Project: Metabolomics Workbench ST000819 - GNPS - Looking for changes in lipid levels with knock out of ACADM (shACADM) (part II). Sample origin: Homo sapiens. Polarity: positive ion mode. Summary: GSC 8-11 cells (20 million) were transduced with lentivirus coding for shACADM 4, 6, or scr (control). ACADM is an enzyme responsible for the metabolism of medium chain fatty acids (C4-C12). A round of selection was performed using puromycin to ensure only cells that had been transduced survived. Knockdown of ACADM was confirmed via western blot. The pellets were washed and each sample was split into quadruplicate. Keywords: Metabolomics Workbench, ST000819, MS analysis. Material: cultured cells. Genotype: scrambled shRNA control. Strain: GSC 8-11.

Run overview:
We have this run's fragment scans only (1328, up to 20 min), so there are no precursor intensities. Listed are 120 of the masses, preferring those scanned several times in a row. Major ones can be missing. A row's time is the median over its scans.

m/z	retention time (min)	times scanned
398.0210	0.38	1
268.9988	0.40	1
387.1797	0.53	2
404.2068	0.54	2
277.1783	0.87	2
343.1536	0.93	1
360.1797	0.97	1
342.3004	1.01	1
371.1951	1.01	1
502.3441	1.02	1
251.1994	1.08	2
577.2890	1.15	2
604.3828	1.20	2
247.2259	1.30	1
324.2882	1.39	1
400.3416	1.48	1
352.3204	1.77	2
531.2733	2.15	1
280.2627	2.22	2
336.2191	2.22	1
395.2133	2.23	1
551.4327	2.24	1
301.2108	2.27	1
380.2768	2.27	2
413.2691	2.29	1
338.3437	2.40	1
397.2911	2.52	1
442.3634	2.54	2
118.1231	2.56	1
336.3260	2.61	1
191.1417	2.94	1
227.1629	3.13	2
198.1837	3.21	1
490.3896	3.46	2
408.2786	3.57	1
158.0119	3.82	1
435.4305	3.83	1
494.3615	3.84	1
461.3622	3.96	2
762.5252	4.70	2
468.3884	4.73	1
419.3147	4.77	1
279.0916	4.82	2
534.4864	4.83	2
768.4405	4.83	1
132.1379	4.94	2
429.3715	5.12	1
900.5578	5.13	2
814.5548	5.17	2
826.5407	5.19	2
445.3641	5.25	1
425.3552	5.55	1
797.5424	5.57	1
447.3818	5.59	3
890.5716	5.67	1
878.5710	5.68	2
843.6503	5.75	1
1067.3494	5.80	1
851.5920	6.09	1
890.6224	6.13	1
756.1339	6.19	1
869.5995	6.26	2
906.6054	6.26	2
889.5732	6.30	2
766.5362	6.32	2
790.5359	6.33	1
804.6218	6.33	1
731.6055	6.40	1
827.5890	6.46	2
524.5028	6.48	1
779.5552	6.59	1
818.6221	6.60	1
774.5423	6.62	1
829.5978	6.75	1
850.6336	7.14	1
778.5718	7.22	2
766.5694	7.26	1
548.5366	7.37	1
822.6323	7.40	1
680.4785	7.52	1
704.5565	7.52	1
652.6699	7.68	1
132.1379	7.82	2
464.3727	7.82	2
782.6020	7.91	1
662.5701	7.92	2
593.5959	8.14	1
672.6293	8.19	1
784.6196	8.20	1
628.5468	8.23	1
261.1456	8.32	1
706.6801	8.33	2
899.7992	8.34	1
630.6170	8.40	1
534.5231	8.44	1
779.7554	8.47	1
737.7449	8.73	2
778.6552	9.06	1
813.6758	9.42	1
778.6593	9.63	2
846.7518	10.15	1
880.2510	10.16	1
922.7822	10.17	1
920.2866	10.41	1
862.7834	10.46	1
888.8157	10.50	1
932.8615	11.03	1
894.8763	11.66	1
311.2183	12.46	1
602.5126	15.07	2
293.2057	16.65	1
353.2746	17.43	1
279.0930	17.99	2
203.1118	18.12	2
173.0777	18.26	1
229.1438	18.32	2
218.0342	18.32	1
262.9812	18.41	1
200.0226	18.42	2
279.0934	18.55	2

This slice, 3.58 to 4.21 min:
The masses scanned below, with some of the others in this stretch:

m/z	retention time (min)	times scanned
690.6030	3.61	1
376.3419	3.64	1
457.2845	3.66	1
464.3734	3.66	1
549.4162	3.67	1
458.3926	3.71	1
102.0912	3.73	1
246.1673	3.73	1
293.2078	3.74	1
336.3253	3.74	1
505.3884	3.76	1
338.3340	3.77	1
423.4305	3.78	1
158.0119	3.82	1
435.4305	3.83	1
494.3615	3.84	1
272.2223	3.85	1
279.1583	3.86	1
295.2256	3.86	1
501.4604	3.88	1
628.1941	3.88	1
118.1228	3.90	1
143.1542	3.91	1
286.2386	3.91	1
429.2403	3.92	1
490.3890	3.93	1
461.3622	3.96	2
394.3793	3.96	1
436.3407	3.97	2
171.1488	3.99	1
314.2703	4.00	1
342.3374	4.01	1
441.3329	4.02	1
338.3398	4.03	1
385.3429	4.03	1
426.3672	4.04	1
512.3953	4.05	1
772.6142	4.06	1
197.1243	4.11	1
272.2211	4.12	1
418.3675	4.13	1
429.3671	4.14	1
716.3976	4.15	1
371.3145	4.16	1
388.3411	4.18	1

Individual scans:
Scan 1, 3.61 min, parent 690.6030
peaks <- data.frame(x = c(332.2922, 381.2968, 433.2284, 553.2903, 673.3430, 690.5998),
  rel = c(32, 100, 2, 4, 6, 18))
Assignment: Ion formula probably C41H81NNaO5+. Another ion of the same compound would help confirm this. Estimated probability 0.76.

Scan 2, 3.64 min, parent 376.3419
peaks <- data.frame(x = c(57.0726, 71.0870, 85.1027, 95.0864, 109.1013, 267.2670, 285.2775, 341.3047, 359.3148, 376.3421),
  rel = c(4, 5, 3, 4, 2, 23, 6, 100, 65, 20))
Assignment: Ion C21H46NO4+, likely [M+NH4]+ of C21H42O4; structure open. Estimated probability 1.00. Class: Glycerolipids.
Assigned peaks: 95.0864 C7H11+; 267.2670 C18H35O+; 285.2775 C18H37O2+; 341.3047 C21H41O3+; 359.3148 C21H43O4+; 376.3421 precursor

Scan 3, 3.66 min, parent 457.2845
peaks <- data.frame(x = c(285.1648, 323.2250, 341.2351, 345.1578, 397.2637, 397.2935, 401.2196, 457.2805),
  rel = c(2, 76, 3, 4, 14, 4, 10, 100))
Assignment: Losses from the precursor: C2H4O2 to 397.2637. Formula candidates: C30H37N2O2+ 0.42.

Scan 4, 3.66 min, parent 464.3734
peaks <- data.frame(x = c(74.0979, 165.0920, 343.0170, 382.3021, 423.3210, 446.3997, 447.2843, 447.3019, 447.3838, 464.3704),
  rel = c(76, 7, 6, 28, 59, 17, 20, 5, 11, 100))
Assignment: Likely siloxane background ion. A better scan would help confirm this. Estimated probability 0.92.

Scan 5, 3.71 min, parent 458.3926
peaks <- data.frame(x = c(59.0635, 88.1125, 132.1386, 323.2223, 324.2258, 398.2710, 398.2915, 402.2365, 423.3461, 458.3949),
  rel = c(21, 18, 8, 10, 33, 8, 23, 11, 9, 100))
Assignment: Low-mass fragments fit 132.1386 C7H18NO+, 88.1125 C5H14N+.

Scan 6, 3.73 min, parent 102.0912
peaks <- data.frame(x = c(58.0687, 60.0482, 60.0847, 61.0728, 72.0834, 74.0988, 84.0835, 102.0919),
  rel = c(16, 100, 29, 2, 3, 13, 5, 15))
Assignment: Ion formula probably C5H12NO+.

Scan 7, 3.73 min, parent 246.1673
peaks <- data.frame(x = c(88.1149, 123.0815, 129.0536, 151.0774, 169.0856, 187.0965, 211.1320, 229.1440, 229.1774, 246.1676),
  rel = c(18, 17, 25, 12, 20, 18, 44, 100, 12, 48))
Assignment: Losses from the precursor: H2O + NH3 to 211.1320. Formula candidates: C12H24NO4+ 0.74. If C12H24NO4+: assigned ions: 229.1440 C12H21O4+, 211.1320 C12H19O3+, 187.0965 C9H15O4+, 169.0856 C9H13O3+, 129.0536 C6H9O3+, 123.0815 C8H11O+.

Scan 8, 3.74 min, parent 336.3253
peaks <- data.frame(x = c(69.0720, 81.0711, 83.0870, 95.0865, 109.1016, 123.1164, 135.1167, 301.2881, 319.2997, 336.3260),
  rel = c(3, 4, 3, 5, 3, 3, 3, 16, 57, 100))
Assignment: Ion formula C22H42NO+; adduct and structure open. Estimated probability 0.99.
Assigned peaks: 81.0711 C6H9+; 95.0865 C7H11+; 109.1016 C8H13+; 123.1164 C9H15+; 135.1167 C10H15+; 301.2881 C22H37+; 319.2997 C22H39O+; 336.3260 precursor

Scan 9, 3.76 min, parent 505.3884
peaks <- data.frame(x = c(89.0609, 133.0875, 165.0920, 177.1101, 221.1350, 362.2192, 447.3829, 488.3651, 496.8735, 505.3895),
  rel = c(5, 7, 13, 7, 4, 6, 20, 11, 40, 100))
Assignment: Losses from the precursor: NH3 to 488.3651. Low-mass fragments fit 89.0609 C4H9O2+.

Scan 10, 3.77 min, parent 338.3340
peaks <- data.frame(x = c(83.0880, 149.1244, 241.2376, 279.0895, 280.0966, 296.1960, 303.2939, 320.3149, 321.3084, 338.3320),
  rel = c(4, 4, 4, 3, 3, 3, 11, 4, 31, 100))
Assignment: Losses from the precursor: NH3 to 321.3084.

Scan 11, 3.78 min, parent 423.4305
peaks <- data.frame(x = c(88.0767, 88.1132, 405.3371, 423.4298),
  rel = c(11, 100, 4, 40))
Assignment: Ion formula probably C27H55N2O+. A better scan would help confirm this. Estimated probability 0.72.
Assigned peaks: 88.0767 C4H10NO+; 88.1132 C5H14N+; 423.4298 precursor

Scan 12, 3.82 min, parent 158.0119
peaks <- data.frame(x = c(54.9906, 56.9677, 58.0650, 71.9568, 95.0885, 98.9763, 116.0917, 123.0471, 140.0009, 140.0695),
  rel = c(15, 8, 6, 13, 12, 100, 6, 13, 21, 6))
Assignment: Likely inorganic or metal-containing ion. Estimated probability 0.80.

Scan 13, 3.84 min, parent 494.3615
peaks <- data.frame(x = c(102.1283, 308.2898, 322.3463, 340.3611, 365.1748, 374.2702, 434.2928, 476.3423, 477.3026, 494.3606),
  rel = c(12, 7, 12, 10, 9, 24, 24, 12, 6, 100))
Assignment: Ion formula C25H53NO6P+; adduct and structure open. A better scan would help confirm this.

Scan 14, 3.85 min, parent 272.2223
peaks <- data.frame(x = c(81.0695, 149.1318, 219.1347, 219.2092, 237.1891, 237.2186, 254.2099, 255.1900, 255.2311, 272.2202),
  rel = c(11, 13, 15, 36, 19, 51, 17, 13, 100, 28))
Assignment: Ion formula probably C15H30NO3+. Another ion of the same compound would help confirm this. Much of the strong signal is not assigned to this ion.

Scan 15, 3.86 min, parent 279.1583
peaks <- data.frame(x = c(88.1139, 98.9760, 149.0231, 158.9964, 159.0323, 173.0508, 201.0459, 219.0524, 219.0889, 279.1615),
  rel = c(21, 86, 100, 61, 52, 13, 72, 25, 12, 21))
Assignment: Reads as calcium adduct ion (CaC10H27N2O4+). Estimated probability 0.73.

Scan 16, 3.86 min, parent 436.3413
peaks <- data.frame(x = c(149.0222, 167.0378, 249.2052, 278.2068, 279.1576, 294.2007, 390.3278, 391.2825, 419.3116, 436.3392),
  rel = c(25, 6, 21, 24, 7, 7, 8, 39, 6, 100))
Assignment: Ion C26H46NO4+, likely [M+NH4]+ of C26H42O4; structure open. Estimated probability 0.88. Class: Benzene and substituted derivatives. A better scan would help confirm this.
Assigned peaks: 149.0222 C8H5O3+; 249.2052 C13H29O4+; 279.1576 C16H23O4+; 391.2825 C24H39O4+; 436.3392 precursor

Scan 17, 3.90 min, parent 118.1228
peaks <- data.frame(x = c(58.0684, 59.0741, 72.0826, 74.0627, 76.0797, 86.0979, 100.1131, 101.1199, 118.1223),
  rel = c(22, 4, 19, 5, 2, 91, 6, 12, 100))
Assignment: Ion formula probably C6H16NO+. Another ion of the same compound would help confirm this.

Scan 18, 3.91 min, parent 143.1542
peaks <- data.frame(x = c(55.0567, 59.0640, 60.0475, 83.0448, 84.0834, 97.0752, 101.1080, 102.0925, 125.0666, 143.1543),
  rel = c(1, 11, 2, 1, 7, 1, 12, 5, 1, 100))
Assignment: Ion formula probably C8H19N2+. This spectrum alone may not be enough to confirm it.

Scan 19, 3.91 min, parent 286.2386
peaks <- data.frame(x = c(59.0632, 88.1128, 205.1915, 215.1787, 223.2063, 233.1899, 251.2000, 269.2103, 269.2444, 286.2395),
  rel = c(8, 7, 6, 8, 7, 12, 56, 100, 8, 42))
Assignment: Ion formula probably C16H32NO3+. Estimated probability 0.80.
Assigned peaks: 88.1128 C5H14N+; 215.1787 C16H23+; 223.2063 C15H27O+; 233.1899 C16H25O+; 251.2000 C16H27O2+; 269.2103 C16H29O3+; 286.2395 precursor

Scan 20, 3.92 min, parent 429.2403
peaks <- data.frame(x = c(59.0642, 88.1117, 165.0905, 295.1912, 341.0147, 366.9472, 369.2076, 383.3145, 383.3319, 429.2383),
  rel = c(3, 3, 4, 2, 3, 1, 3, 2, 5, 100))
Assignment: Low-mass fragments fit 88.1117 C5H14N+.

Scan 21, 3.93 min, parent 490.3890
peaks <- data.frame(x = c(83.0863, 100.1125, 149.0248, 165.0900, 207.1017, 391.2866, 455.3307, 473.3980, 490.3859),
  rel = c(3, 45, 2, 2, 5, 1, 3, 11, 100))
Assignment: Ion formula probably C30H52NO4+. Estimated probability 0.53.
Assigned peaks: 83.0863 C6H11+; 100.1125 C6H14N+; 165.0900 C10H13O2+; 207.1017 C12H15O3+; 490.3859 precursor

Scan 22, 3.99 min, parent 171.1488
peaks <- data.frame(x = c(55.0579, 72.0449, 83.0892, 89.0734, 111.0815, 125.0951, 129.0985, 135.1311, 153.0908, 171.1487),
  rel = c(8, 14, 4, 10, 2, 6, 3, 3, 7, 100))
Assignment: Ion C9H19N2O+, likely [M+H]+ of C9H18N2O; structure open.

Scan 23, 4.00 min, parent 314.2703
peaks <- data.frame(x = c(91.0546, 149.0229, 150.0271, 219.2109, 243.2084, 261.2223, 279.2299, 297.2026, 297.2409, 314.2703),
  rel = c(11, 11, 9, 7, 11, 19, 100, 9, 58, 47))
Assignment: Ion C18H36NO3+, likely [M+NH4]+ of C18H32O3; structure open. Estimated probability 0.84.
Assigned peaks: 91.0546 C7H7+; 219.2109 C16H27+; 261.2223 C18H29O+; 279.2299 C18H31O2+; 297.2409 C18H33O3+; 314.2703 precursor

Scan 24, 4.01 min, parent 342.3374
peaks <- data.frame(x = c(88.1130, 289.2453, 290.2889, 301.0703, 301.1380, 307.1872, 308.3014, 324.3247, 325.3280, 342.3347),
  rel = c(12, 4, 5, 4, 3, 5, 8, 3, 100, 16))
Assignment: Ion formula C21H44NO2+; adduct and structure open. A better scan would help confirm this. Much of the strong signal is not assigned to this ion.

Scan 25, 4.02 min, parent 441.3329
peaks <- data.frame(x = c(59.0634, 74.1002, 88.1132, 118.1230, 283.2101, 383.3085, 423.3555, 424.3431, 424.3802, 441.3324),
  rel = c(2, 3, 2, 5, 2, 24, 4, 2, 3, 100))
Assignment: Low-mass fragments fit 118.1230 C6H16NO+, 88.1132 C5H14N+.

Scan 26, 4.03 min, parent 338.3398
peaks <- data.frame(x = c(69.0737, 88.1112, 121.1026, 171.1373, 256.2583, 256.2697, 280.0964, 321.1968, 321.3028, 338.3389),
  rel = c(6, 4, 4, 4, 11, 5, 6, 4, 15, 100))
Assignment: Ion formula probably C22H44NO+.

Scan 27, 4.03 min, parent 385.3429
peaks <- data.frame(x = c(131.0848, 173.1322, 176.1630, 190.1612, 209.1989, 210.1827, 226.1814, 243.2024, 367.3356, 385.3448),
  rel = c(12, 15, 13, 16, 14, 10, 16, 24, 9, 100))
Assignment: Ion formula probably C22H45N2O3+. A better scan would help confirm this.

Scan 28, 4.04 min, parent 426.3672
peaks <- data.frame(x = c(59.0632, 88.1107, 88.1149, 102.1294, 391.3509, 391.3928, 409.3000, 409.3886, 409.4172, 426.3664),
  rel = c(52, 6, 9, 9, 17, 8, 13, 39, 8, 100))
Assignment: Ion formula probably C24H48N3O3+. Another ion of the same compound would help confirm this.

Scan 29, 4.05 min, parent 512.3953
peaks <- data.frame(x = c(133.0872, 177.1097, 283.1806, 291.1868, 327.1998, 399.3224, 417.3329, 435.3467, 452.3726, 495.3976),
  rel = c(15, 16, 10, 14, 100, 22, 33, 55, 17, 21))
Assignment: Losses from the precursor: C2H4O2 to 452.3726.

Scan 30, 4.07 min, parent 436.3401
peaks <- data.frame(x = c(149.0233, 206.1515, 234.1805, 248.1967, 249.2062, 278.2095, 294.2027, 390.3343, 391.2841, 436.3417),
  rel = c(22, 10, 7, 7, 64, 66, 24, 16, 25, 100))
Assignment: Ion formula C26H46NO4+; adduct and structure open. A better scan would help confirm this. Estimated probability 0.94.
Assigned peaks: 149.0233 C8H5O3+; 249.2062 C13H29O4+; 278.2095 C17H28NO2+; 390.3343 C25H44NO2+; 391.2841 C24H39O4+; 436.3417 precursor

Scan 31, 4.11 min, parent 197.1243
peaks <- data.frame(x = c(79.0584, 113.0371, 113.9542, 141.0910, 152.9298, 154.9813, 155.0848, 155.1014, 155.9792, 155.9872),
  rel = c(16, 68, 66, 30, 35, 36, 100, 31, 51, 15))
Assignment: Not annotated.

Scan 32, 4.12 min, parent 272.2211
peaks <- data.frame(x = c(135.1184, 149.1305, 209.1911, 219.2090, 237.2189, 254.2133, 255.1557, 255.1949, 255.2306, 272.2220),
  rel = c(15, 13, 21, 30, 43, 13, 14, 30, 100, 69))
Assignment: Ion formula probably C15H30NO3+. Another ion of the same compound would help confirm this. Much of the strong signal is not assigned to this ion.

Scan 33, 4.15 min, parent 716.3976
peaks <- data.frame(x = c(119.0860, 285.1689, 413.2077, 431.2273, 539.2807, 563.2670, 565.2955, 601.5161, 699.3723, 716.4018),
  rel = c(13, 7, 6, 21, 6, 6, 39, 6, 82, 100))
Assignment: Losses from the precursor: NH3 to 699.3723. Low-mass fragments fit 119.0860 C9H11+.

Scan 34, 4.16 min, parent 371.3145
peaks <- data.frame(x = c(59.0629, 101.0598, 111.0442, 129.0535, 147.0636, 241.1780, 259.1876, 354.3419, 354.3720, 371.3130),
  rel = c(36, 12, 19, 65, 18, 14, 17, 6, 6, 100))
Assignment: Tentatively Di(2-ethylhexyl) adipate, CCCCC(CC)COC(=O)CCCCC(=O)OCC(CC)CCCC (C22H42O4, [M+H]+). A better scan would help confirm this. Estimated probability 0.60.
Structure candidates for C22H42O4 [M+H]+, most likely first: Di(2-ethylhexyl) adipate, CCCCC(CC)COC(=O)CCCCC(=O)OCC(CC)CCCC, p=60%; Dioctyl adipate, CCCCCCCCOC(=O)CCCCC(=O)OCCCCCCCC, p=8%; other, p=32%
Assigned peaks: 101.0598 C5H9O2+; 111.0442 C6H7O2+; 129.0535 C6H9O3+; 241.1780 C14H25O3+; 371.3130 precursor

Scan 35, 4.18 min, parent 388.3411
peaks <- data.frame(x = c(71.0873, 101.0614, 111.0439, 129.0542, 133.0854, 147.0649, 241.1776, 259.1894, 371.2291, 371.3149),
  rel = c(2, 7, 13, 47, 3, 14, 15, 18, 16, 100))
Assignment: Likely Di(2-ethylhexyl) adipate, CCCCC(CC)COC(=O)CCCCC(=O)OCC(CC)CCCC (C22H42O4, [M+NH4]+). Estimated probability 0.84. Class: Fatty Acyls.
Structure candidates for C22H42O4 [M+NH4]+, most likely first: Di(2-ethylhexyl) adipate, CCCCC(CC)COC(=O)CCCCC(=O)OCC(CC)CCCC, p=84%; Dioctyl adipate, CCCCCCCCOC(=O)CCCCC(=O)OCCCCCCCC, p=7%; other, p=9%
Assigned peaks: 111.0439 C6H7O2+; 129.0542 C6H9O3+; 147.0649 C6H11O4+; 259.1894 C14H27O4+ (*OC(=O)CCCCC(=O)OCC(CC)CCCC); 371.3149 C22H43O4+

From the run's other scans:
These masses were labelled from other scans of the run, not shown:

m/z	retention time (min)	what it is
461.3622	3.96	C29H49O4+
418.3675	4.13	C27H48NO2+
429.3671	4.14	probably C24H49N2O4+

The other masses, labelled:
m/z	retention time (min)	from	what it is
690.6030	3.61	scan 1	tentatively C41H81NNaO5+
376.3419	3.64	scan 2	probably C21H42O4 [M+NH4]+
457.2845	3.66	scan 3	unlabelled
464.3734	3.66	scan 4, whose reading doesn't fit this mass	unlabelled
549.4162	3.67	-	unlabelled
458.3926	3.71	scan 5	unlabelled
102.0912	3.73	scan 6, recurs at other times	tentatively C5H12NO+ (perhaps background, or a peak's tail)
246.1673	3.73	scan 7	unlabelled
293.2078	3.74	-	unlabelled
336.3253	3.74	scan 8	C22H42NO+
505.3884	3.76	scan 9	unlabelled
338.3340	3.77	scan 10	unlabelled
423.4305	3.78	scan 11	tentatively C27H55N2O+
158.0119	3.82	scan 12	probably an inorganic or metal-containing ion
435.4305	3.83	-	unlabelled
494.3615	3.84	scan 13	probably C25H53NO6P+
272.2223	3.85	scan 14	tentatively C15H30NO3+ (the spectrum may be mixed)
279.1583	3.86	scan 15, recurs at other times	probably a calcium adduct ion (perhaps background, or a peak's tail)
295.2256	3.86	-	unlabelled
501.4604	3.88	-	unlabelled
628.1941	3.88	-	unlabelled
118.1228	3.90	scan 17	tentatively C6H16NO+
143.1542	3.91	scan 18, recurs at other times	tentatively C8H19N2+ (perhaps background, or a peak's tail)
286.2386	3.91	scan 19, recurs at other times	tentatively C16H32NO3+ (perhaps background, or a peak's tail)
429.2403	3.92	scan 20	unlabelled
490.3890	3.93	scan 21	tentatively C30H52NO4+
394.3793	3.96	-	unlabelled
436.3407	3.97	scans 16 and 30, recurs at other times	probably C26H42O4 [M+NH4]+ (perhaps background, or a peak's tail)
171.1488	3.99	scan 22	probably C9H18N2O [M+H]+
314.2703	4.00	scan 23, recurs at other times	probably C18H32O3 [M+NH4]+ (perhaps background, or a peak's tail)
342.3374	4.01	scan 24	probably C21H44NO2+ (the spectrum may be mixed)
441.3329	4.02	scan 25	unlabelled
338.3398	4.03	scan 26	tentatively C22H44NO+
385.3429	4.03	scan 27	tentatively C22H45N2O3+
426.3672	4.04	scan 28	tentatively C24H48N3O3+
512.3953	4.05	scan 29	unlabelled
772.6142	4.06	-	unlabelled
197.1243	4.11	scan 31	unlabelled
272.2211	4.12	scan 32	tentatively C15H30NO3+ (the spectrum may be mixed)
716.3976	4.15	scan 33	unlabelled
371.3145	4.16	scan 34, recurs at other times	tentatively Di(2-ethylhexyl) adipate, C22H42O4 [M+H]+, usually a lab contaminant (perhaps background, or a peak's tail)
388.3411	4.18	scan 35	likely Di(2-ethylhexyl) adipate, C22H42O4 [M+NH4]+, usually a lab contaminant